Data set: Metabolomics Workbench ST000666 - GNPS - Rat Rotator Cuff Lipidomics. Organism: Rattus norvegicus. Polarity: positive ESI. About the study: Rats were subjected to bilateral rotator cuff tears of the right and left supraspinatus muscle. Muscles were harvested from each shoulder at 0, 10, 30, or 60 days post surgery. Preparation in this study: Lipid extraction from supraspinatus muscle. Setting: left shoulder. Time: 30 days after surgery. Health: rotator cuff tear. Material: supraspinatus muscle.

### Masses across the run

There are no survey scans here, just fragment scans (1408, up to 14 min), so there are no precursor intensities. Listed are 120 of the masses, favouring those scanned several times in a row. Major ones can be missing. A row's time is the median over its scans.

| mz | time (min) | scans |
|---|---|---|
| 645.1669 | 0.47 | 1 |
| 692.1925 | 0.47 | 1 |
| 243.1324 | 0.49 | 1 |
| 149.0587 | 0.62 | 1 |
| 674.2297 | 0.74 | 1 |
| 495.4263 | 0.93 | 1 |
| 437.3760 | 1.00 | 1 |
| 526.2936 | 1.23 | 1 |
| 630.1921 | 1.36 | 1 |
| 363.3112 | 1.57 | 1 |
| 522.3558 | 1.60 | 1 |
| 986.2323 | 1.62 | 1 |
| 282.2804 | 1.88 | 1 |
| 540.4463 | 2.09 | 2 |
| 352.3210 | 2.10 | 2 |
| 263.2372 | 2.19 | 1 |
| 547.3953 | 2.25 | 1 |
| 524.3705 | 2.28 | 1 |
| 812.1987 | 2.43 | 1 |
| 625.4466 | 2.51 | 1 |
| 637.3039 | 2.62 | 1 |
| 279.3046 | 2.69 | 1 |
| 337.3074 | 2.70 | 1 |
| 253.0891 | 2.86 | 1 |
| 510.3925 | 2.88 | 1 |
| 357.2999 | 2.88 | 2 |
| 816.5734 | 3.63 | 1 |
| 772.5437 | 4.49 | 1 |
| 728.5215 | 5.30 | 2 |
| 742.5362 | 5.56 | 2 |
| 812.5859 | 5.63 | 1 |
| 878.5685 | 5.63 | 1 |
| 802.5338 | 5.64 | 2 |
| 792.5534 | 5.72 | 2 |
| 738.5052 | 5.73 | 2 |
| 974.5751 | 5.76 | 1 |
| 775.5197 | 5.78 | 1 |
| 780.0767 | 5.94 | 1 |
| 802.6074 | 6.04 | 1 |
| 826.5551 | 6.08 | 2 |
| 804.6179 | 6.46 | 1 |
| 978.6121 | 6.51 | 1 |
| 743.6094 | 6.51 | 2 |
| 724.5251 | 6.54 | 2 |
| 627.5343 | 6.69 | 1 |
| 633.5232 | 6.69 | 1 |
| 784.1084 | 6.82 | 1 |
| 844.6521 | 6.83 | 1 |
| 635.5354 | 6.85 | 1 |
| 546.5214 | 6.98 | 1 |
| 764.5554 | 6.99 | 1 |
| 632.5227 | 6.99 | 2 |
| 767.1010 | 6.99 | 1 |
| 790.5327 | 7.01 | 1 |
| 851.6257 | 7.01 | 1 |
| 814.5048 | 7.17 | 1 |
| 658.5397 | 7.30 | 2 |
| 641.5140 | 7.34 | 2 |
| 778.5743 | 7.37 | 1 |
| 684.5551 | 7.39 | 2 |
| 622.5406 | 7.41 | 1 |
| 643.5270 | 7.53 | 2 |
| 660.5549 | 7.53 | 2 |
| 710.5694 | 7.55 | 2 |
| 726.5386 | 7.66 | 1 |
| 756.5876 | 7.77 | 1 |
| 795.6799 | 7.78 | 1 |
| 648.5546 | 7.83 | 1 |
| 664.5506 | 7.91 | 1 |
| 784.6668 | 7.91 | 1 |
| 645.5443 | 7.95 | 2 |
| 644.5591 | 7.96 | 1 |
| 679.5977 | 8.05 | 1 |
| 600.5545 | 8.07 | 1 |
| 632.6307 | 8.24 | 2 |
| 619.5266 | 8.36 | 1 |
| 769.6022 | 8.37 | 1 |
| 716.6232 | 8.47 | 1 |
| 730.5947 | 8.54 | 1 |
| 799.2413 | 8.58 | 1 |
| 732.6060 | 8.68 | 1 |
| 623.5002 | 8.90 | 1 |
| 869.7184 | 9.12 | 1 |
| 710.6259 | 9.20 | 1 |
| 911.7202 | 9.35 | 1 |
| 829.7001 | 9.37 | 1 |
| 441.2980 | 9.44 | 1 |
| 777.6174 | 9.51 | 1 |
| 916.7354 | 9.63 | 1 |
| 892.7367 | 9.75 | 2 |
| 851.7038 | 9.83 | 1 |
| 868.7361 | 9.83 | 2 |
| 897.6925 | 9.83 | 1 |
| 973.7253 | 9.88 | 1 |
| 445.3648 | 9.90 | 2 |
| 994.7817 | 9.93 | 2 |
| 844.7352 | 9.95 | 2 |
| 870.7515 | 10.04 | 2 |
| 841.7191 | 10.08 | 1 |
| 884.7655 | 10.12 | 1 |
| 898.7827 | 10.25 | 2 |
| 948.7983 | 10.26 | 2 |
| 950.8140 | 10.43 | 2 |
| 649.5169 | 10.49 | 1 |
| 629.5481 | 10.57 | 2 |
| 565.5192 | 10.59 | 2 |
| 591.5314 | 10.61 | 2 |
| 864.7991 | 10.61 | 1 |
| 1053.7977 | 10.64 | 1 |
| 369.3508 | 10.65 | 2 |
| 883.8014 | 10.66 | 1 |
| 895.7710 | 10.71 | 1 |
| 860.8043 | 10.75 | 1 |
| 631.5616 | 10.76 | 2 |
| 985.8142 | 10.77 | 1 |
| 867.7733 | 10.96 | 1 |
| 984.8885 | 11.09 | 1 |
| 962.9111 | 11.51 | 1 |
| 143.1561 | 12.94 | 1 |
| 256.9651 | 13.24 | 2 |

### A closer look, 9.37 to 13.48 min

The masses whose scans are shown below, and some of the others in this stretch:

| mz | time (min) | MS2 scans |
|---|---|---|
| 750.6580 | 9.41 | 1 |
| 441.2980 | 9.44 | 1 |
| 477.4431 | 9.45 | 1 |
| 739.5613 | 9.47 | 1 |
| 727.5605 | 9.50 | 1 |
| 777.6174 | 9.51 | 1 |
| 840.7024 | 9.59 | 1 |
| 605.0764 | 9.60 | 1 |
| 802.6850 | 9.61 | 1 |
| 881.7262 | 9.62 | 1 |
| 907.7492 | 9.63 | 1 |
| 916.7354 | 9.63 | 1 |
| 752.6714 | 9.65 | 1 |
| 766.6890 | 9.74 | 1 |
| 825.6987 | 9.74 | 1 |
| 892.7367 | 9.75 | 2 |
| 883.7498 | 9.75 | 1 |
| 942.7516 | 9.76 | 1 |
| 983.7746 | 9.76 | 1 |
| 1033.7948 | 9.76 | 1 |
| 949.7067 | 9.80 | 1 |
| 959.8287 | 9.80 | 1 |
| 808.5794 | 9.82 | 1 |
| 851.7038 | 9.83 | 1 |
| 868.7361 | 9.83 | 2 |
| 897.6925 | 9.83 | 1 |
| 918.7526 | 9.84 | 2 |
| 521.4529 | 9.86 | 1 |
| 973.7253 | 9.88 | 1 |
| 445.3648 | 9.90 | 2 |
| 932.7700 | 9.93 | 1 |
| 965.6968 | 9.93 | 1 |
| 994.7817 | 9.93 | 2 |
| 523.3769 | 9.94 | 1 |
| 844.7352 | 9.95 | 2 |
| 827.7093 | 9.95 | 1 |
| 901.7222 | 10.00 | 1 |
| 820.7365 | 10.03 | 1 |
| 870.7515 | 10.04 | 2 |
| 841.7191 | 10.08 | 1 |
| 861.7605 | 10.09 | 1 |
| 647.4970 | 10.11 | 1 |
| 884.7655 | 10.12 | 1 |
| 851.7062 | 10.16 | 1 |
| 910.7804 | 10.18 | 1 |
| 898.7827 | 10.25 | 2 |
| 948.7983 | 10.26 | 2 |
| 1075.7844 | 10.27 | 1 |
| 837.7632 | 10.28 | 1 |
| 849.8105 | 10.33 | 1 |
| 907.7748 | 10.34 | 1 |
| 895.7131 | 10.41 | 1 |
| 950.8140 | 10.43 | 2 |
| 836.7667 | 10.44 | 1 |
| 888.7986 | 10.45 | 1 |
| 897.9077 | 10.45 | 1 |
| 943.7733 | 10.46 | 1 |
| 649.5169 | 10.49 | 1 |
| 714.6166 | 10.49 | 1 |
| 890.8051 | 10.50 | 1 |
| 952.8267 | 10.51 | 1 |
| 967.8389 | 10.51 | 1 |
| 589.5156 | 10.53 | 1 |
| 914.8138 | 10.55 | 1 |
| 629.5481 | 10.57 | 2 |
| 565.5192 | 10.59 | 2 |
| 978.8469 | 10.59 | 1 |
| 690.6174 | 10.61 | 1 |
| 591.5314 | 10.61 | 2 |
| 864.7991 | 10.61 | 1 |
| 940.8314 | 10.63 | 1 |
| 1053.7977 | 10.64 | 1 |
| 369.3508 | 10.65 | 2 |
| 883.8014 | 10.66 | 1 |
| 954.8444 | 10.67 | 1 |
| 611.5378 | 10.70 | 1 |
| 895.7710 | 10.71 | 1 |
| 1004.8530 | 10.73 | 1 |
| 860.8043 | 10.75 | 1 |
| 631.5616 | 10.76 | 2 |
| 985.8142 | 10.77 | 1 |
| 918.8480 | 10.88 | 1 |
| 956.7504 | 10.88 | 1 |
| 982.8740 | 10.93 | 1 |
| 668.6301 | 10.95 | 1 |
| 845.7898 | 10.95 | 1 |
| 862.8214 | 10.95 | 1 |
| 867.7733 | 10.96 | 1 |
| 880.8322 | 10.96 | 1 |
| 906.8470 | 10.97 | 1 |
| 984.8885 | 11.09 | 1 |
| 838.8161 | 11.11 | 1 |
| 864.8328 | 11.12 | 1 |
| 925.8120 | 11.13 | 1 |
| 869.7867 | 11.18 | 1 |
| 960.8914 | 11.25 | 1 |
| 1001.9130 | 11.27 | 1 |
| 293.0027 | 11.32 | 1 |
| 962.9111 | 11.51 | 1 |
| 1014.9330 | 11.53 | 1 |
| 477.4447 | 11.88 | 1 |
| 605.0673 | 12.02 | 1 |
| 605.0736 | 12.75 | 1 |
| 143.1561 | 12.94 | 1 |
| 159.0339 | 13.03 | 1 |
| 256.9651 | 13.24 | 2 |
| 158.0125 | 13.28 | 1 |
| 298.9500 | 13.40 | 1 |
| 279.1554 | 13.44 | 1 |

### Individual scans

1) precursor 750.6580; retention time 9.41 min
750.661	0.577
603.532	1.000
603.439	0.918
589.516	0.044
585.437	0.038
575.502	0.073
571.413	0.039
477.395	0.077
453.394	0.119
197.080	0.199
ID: Tentative composition C46H88NO6+.
Peaks: 750.661: C46H88NO6+ (precursor); 603.532: C39H71O4+; 589.516: C38H69O4+; 575.502: C37H67O4+; 477.395: C30H53O4+; 453.394: C28H53O4+; 197.080: C10H13O4+

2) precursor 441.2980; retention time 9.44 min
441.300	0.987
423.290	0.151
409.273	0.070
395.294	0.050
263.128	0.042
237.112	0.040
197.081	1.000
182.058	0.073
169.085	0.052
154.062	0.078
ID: Tentative composition C28H41O4+.
Peaks: 441.300: C28H41O4+ (precursor); 423.290: C28H39O3+; 409.273: C27H37O3+; 395.294: C27H39O2+; 263.128: C15H19O4+; 237.112: C13H17O4+; 197.081: C10H13O4+; 169.085: C9H13O3+

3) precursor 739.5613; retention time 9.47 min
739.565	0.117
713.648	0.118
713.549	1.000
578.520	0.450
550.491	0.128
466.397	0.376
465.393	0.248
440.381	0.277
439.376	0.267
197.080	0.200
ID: Formula candidates: C43H80O7P+, score 0.49.

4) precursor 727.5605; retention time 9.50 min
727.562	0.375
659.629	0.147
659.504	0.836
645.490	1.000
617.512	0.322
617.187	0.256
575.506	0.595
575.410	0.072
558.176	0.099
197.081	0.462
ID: Losses from the precursor: C5H8 to 659.504. Formula candidates: C44H75N2O6+, score 0.11.

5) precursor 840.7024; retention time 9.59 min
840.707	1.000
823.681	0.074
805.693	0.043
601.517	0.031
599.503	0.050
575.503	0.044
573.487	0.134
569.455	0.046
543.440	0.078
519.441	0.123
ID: Ion formula C53H94NO6+; adduct and structure open. Likely class: Glycerolipids.
Peaks: 840.707: C53H94NO6+ (precursor); 823.681: C53H91O6+; 805.693: C53H91NO4+•; 601.517: C39H69O4+; 599.503: C39H67O4+; 575.503: C37H67O4+; 573.487: C37H65O4+; 569.455: C37H61O4+; 543.440: C35H59O4+; 519.441: C33H59O4+

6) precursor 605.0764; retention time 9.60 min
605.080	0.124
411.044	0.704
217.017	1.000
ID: Formula candidates: C18H27N2O17P2+, score 0.13.

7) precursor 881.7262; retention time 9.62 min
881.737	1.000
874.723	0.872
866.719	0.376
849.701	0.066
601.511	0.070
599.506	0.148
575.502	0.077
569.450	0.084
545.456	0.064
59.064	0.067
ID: Tentative composition C55H97N2O6+. Another ion of the same compound would help confirm this.

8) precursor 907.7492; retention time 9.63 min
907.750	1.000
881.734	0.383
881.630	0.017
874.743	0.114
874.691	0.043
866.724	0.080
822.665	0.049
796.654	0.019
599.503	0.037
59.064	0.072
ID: Ion formula C57H99N2O6+; adduct and structure open. Another ion of the same compound would help confirm this.
Peaks: 907.750: C57H99N2O6+ (precursor); 881.734: C55H97N2O6+; 866.724: C55H96NO6+; 822.665: C52H88NO6+

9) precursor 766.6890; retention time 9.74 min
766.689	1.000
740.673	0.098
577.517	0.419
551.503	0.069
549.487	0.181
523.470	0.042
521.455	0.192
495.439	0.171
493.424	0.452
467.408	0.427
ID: Ion formula C47H92NO6+; adduct and structure open. Likely class: Glycerolipids.
Peaks: 766.689: C47H92NO6+ (precursor); 740.673: C45H90NO6+; 577.517: C37H69O4+; 551.503: C35H67O4+; 549.487: C35H65O4+; 523.470: C33H63O4+; 521.455: C33H61O4+; 495.439: C31H59O4+; 493.424: C31H57O4+; 467.408: C29H55O4+

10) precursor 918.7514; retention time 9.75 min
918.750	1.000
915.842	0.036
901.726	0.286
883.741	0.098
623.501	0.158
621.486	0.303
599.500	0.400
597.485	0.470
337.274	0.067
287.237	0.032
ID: Ion formula C59H100NO6+; adduct and structure open. Likely class: Glycerolipids.
Peaks: 918.750: C59H100NO6+ (precursor); 901.726: C59H97O6+; 883.741: C59H97NO4+•; 623.501: C41H67O4+; 621.486: C41H65O4+; 599.500: C39H67O4+; 597.485: C39H65O4+; 337.274: C21H37O3+; 287.237: C20H31O+

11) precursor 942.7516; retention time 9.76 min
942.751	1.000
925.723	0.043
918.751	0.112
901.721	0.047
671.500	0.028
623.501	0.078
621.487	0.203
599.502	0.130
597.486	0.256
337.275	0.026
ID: Ion formula C61H100NO6+; adduct and structure open. Likely class: Glycerolipids.
Peaks: 942.751: C61H100NO6+ (precursor); 901.721: C58H95NO6+•; 671.500: C45H67O4+; 623.501: C41H67O4+; 621.487: C41H65O4+; 599.502: C39H67O4+; 597.486: C39H65O4+; 337.275: C21H37O3+

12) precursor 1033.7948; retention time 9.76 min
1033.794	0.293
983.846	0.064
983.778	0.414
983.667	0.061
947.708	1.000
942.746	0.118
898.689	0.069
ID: Tentative composition C67H105N2O6+. Another ion of the same compound would help confirm this.
Peaks: 1033.794: C67H105N2O6+ (precursor); 983.778: C63H103N2O6+; 947.708: C63H95O6+; 898.689: C58H92NO6+

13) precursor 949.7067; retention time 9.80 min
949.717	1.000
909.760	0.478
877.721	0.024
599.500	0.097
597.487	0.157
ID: Tentative composition C61H96NaO6+. What was isolated is the M+2 isotope of that ion.

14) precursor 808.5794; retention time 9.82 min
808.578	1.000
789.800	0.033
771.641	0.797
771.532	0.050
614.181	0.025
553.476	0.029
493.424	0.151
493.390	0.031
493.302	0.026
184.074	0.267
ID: Tentative composition C44H84NNaO8P+. Another ion of the same compound would help confirm this.

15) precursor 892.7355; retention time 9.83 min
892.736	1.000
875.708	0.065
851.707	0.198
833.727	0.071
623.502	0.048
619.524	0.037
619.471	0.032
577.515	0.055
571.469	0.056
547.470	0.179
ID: Ion formula C57H98NO6+; adduct and structure open. Likely class: Glycerolipids.
Peaks: 892.736: C57H98NO6+ (precursor); 833.727: C55H95NO4+•; 623.502: C41H67O4+; 619.471: C41H63O4+; 571.469: C37H63O4+; 547.470: C35H63O4+

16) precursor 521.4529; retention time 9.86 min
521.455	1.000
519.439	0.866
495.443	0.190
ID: Formula candidates: C33H61O4+, score 0.42.

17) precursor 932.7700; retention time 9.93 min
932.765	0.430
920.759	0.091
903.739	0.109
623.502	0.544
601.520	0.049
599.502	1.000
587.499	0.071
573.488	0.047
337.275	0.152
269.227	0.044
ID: [M+NH4]+ of TG 57:9, C60H98O6 (rule-based lipid annotation). Only the total of carbons and double bonds is known.
Peaks: 932.765: C60H102NO6+ (precursor); 623.502: C41H67O4+; 601.520: C39H69O4+; 599.502: C39H67O4+; 573.488: C37H65O4+; 337.275: C21H37O3+; 269.227: C20H29+

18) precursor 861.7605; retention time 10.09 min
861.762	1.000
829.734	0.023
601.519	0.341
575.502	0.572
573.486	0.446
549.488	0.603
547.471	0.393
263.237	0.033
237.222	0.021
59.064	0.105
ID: Tentative composition C53H101N2O6+. Another ion of the same compound would help confirm this.
Peaks: 861.762: C53H101N2O6+ (precursor); 263.237: C18H31O+

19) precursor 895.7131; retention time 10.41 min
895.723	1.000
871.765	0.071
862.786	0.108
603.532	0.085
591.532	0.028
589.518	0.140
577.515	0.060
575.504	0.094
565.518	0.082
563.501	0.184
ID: Tentative composition C55H100KO6+.
Peaks: 895.723: C55H100KO6+ (precursor); 603.532: C39H71O4+; 591.532: C38H71O4+; 589.518: C38H69O4+; 577.515: C39H70K+; 575.504: C37H67O4+; 565.518: C36H69O4+; 563.501: C36H67O4+

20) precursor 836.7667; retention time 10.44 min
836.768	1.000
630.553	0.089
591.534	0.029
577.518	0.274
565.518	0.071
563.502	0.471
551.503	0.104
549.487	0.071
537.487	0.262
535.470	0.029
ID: [M+NH4]+ of TG 49:1, C52H98O6 (rule-based lipid annotation).
Peaks: 836.768: C52H102NO6+ (precursor); 591.534: C38H71O4+; 577.518: C37H69O4+; 565.518: C36H69O4+; 563.502: C36H67O4+; 551.503: C35H67O4+; 549.487: C35H65O4+; 537.487: C34H65O4+; 535.470: C34H63O4+

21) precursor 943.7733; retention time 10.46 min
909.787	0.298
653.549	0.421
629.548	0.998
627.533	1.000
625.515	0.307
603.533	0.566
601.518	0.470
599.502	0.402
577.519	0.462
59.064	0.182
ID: Tentative composition C62H103O6+.
Peaks: 653.549: C43H73O4+; 629.548: C41H73O4+; 627.533: C41H71O4+; 603.533: C39H71O4+; 601.518: C39H69O4+; 599.502: C39H67O4+; 577.519: C37H69O4+

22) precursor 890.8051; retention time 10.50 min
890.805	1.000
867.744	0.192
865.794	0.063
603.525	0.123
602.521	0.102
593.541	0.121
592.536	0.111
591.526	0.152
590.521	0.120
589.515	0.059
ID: Ion formula C56H106NO6+; adduct and structure open. What was isolated is the M+2 isotope of that ion.

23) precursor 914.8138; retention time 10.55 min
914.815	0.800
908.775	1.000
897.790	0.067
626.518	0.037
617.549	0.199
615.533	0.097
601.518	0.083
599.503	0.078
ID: Ion formula C58H108NO6+; adduct and structure open. This scan alone may not settle the call. Much of the strong signal is not assigned to this ion.

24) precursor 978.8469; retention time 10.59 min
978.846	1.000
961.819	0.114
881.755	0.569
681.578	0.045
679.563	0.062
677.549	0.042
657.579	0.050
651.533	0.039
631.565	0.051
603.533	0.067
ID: Tentative composition C63H112NO6+.
Peaks: 978.846: C63H112NO6+ (precursor); 961.819: C63H109O6+; 881.755: C57H101O6+; 679.563: C45H75O4+; 677.549: C45H73O4+; 657.579: C43H77O4+; 651.533: C43H71O4+; 631.565: C41H75O4+; 603.533: C39H71O4+

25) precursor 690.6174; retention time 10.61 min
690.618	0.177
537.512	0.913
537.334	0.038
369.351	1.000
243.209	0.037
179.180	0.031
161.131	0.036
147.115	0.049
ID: [M+NH4]+ of CE 20:4, C47H76O2 (rule-based lipid annotation).
Peaks: 690.618: C47H80NO2+ (precursor); 369.351: C27H45+

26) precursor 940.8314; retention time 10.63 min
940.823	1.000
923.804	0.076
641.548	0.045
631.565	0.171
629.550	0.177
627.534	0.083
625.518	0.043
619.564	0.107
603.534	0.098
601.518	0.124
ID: [M+NH4]+ of TG 57:5, C60H106O6 (rule-based lipid annotation). Only the total of carbons and double bonds is known.
Peaks: 940.823: C60H110NO6+ (precursor); 923.804: C60H107O6+; 641.548: C42H73O4+; 631.565: C41H75O4+; 629.550: C41H73O4+; 627.534: C41H71O4+; 625.518: C41H69O4+; 619.564: C40H75O4+; 603.534: C39H71O4+; 601.518: C39H69O4+

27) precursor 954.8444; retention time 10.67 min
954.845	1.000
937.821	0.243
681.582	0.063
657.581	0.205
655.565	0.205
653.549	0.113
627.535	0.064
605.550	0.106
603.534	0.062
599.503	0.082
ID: Ion formula C61H112NO6+; adduct and structure open. Likely class: Glycerolipids.
Peaks: 954.845: C61H112NO6+ (precursor); 937.821: C61H109O6+; 681.582: C45H77O4+; 657.581: C43H77O4+; 655.565: C43H75O4+; 653.549: C43H73O4+; 627.535: C41H71O4+; 605.550: C39H73O4+; 603.534: C39H71O4+; 599.503: C39H67O4+

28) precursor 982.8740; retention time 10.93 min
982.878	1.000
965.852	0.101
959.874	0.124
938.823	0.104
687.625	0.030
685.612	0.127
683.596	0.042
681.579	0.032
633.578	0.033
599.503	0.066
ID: Ion formula C63H116NO6+; adduct and structure open. Likely class: Glycerolipids.
Peaks: 982.878: C63H116NO6+ (precursor); 965.852: C63H113O6+; 938.823: C60H108NO6+; 687.625: C45H83O4+; 685.612: C45H81O4+; 683.596: C45H79O4+; 681.579: C45H77O4+; 599.503: C39H67O4+

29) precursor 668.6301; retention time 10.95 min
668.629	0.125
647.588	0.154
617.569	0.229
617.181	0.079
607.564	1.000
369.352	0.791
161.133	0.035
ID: Lipid: CE 18:1 (C45H78O2, [M+NH4]+). Double-bond position and branching are not determined.
Peaks: 668.629: C45H82NO2+ (precursor); 369.352: C27H45+

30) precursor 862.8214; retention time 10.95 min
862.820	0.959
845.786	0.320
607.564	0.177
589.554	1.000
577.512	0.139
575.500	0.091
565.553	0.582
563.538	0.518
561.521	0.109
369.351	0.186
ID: Ion formula C55H108NO5+; adduct and structure open. Likely class: Glycerolipids.
Peaks: 862.820: C55H108NO5+ (precursor); 607.564: C39H75O4+; 589.554: C39H73O3+; 565.553: C37H73O3+; 563.538: C37H71O3+; 561.521: C37H69O3+; 369.351: C27H45+

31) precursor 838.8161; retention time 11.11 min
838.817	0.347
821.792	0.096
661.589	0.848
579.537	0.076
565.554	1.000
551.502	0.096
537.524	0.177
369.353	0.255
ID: Tentative composition C53H108NO5+.
Peaks: 838.817: C53H108NO5+ (precursor); 821.792: C53H105O5+; 565.554: C37H73O3+; 537.524: C35H69O3+; 369.353: C27H45+

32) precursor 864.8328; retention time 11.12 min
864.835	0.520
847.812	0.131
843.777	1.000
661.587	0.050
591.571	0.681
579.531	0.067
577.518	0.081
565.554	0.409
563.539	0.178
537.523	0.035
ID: Ion formula C55H110NO5+; adduct and structure open. Likely class: Glycerolipids.
Peaks: 864.835: C55H110NO5+ (precursor); 847.812: C55H107O5+; 591.571: C39H75O3+; 565.554: C37H73O3+; 563.539: C37H71O3+

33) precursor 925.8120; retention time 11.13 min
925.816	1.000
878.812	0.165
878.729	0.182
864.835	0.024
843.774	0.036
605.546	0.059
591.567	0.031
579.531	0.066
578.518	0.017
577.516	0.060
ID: Ion formula C58H110NaO6+; adduct and structure open. Likely class: Glycerolipids. Another ion of the same compound would help confirm this.
Peaks: 925.816: C58H110NaO6+ (precursor); 878.812: C57H107NaO4+•; 843.774: C53H104NaO5+; 605.546: C37H74NaO4+; 591.567: C37H76NaO3+; 579.531: C35H72NaO4+

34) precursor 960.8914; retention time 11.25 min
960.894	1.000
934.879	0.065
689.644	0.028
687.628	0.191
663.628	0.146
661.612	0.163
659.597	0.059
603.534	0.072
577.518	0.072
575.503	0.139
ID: Ion formula C61H118NO6+; adduct and structure open. Likely class: Glycerolipids.
Peaks: 960.894: C61H118NO6+ (precursor); 934.879: C59H116NO6+; 689.644: C45H85O4+; 687.628: C45H83O4+; 663.628: C43H83O4+; 661.612: C43H81O4+; 659.597: C43H79O4+; 603.534: C39H71O4+; 577.518: C37H69O4+; 575.503: C37H67O4+

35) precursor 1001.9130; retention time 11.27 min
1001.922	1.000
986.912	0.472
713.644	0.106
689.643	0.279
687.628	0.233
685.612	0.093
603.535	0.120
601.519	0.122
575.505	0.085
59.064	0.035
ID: Tentative composition C63H121N2O6+. Another ion of the same compound would help confirm this.
Peaks: 1001.922: C63H121N2O6+ (precursor); 575.505: C37H67O4+

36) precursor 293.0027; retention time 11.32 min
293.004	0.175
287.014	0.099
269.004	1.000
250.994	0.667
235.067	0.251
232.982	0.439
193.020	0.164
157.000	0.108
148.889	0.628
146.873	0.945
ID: Losses from the precursor: C2H2O to 250.994, C2H4O2 to 232.982.

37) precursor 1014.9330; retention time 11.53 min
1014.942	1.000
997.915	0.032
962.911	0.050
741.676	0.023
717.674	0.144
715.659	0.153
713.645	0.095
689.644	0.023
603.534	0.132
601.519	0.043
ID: Ion formula C65H124NO6+; adduct and structure open. Likely class: Glycerolipids.
Peaks: 1014.942: C65H124NO6+ (precursor); 997.915: C65H121O6+; 962.911: C61H120NO6+; 741.676: C49H89O4+; 717.674: C47H89O4+; 715.659: C47H87O4+; 713.645: C47H85O4+; 689.644: C45H85O4+; 603.534: C39H71O4+; 601.519: C39H69O4+

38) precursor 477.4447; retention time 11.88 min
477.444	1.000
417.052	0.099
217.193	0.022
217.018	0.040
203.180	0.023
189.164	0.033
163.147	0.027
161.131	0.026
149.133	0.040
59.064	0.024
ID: Fragments with one fitting formula: 149.133 C11H17+.

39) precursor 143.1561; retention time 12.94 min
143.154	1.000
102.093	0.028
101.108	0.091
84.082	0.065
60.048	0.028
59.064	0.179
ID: C8H19N2+; most likely C8H18N2 as [M+H]+. No structure assigned.

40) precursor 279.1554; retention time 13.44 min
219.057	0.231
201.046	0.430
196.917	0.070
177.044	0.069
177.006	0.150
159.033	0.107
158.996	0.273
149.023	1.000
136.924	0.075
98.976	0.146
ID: Probably not a sample metabolite as such: calcium adduct ion, CaC10H27N2O4+.

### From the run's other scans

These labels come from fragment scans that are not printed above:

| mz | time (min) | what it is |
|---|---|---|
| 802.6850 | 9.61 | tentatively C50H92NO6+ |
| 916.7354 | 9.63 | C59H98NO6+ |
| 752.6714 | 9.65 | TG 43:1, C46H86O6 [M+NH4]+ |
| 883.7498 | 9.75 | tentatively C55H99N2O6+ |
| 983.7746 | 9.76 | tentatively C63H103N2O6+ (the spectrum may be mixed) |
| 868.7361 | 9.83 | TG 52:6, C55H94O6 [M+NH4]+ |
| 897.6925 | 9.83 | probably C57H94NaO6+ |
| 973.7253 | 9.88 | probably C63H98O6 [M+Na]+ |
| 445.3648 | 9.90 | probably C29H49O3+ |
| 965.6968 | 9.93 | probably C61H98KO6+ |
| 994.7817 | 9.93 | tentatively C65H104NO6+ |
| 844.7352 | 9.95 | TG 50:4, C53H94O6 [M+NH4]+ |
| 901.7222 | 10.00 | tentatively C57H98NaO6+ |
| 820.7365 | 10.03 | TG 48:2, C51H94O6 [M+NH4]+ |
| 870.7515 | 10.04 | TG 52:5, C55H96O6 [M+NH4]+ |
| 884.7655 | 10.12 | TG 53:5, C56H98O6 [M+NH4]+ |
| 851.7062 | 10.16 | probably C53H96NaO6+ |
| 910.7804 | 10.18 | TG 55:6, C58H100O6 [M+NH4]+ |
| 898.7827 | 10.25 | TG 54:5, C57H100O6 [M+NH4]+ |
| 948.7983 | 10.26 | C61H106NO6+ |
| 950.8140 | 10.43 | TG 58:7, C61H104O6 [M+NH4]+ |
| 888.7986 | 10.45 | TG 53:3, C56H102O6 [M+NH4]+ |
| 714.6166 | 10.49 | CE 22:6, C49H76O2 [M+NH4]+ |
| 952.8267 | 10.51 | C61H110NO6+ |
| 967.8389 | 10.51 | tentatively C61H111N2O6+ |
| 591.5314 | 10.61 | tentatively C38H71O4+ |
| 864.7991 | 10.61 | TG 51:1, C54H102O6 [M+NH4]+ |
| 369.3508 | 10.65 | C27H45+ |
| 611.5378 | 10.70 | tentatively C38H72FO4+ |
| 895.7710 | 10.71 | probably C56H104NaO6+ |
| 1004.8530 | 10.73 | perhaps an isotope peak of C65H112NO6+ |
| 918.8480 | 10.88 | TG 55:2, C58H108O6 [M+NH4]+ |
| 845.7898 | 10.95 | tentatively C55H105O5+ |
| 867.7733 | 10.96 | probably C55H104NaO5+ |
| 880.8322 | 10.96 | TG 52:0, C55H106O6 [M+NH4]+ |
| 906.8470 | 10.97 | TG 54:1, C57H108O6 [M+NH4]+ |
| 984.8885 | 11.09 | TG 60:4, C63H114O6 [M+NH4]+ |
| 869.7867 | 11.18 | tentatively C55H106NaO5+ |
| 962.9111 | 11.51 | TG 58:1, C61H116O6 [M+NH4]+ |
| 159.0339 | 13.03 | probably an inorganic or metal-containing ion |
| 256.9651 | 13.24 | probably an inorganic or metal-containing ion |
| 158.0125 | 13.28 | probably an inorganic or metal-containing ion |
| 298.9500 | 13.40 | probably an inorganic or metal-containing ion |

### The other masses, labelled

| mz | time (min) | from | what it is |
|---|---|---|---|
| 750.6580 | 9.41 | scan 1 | tentatively C46H88NO6+ |
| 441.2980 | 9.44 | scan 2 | tentatively C28H41O4+ |
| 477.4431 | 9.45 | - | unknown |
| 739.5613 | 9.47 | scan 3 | unknown |
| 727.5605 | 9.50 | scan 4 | unknown |
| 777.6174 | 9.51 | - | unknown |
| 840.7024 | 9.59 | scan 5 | C53H94NO6+ |
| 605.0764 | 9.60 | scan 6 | unknown |
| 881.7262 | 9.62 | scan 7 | tentatively C55H97N2O6+ |
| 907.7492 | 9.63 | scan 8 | probably C57H99N2O6+ |
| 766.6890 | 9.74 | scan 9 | C47H92NO6+ |
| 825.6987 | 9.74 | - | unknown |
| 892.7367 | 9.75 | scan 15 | C57H98NO6+ |
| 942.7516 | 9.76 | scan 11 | C61H100NO6+ |
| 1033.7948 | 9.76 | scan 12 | tentatively C67H105N2O6+ |
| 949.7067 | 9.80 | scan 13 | perhaps an isotope peak of C61H96NaO6+ |
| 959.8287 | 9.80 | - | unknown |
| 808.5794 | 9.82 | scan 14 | tentatively C44H84NNaO8P+ |
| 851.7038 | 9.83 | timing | probably [M+H]+ of the molecule that gives 868.7361 (TG 52:6) |
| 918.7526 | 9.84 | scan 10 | C59H100NO6+ |
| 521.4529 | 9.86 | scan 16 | unknown |
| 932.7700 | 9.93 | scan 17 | TG 57:9, C60H98O6 [M+NH4]+ |
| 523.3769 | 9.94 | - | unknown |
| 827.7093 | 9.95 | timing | probably [M+H]+ of the molecule that gives 844.7352 (TG 50:4) |
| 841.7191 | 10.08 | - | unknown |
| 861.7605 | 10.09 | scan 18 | tentatively C53H101N2O6+ |
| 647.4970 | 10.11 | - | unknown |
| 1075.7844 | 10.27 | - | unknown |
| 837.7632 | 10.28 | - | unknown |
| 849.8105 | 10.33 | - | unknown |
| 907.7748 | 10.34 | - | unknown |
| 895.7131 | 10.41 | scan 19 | tentatively C55H100KO6+ |
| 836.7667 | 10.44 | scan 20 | TG 49:1, C52H98O6 [M+NH4]+ |
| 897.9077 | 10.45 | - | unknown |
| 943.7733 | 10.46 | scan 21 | tentatively C62H103O6+ |
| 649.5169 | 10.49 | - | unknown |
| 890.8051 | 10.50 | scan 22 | perhaps an isotope peak of C56H106NO6+ |
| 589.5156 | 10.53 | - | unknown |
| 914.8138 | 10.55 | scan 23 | probably C58H108NO6+ (the spectrum may be mixed) |
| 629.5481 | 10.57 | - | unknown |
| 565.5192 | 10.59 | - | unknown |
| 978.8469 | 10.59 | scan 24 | tentatively C63H112NO6+ |
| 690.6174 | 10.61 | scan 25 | CE 20:4, C47H76O2 [M+NH4]+ |
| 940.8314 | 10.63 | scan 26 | TG 57:5, C60H106O6 [M+NH4]+ |
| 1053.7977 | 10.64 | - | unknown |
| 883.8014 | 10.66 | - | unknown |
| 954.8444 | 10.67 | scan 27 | C61H112NO6+ |
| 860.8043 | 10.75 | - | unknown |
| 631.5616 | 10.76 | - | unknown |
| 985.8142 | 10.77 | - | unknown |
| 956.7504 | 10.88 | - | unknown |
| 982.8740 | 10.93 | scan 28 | C63H116NO6+ |
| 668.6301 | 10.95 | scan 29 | CE 18:1, C45H78O2 [M+NH4]+ |
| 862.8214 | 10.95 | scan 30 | C55H108NO5+ |
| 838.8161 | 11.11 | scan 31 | tentatively C53H108NO5+ |
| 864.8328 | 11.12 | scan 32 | C55H110NO5+ |
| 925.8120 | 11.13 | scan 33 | probably C58H110NaO6+ |
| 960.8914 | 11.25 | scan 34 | C61H118NO6+ |
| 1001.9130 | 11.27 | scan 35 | tentatively C63H121N2O6+ |
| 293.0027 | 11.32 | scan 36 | unknown |
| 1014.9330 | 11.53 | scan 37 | C65H124NO6+ |
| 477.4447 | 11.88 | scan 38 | unknown |
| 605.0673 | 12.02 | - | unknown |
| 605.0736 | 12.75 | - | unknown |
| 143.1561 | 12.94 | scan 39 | probably C8H18N2 [M+H]+ |
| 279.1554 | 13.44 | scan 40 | probably a calcium adduct ion |

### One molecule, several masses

- At 9.83 min, 2 masses probably come from one molecule, TG 52:6 (C55H94O6): 868.7361 [M+NH4]+ and 851.7038 [M+H]+.
- At 9.95 min, 2 masses probably come from one molecule, TG 50:4 (C53H94O6): 844.7352 [M+NH4]+ and 827.7093 [M+H]+.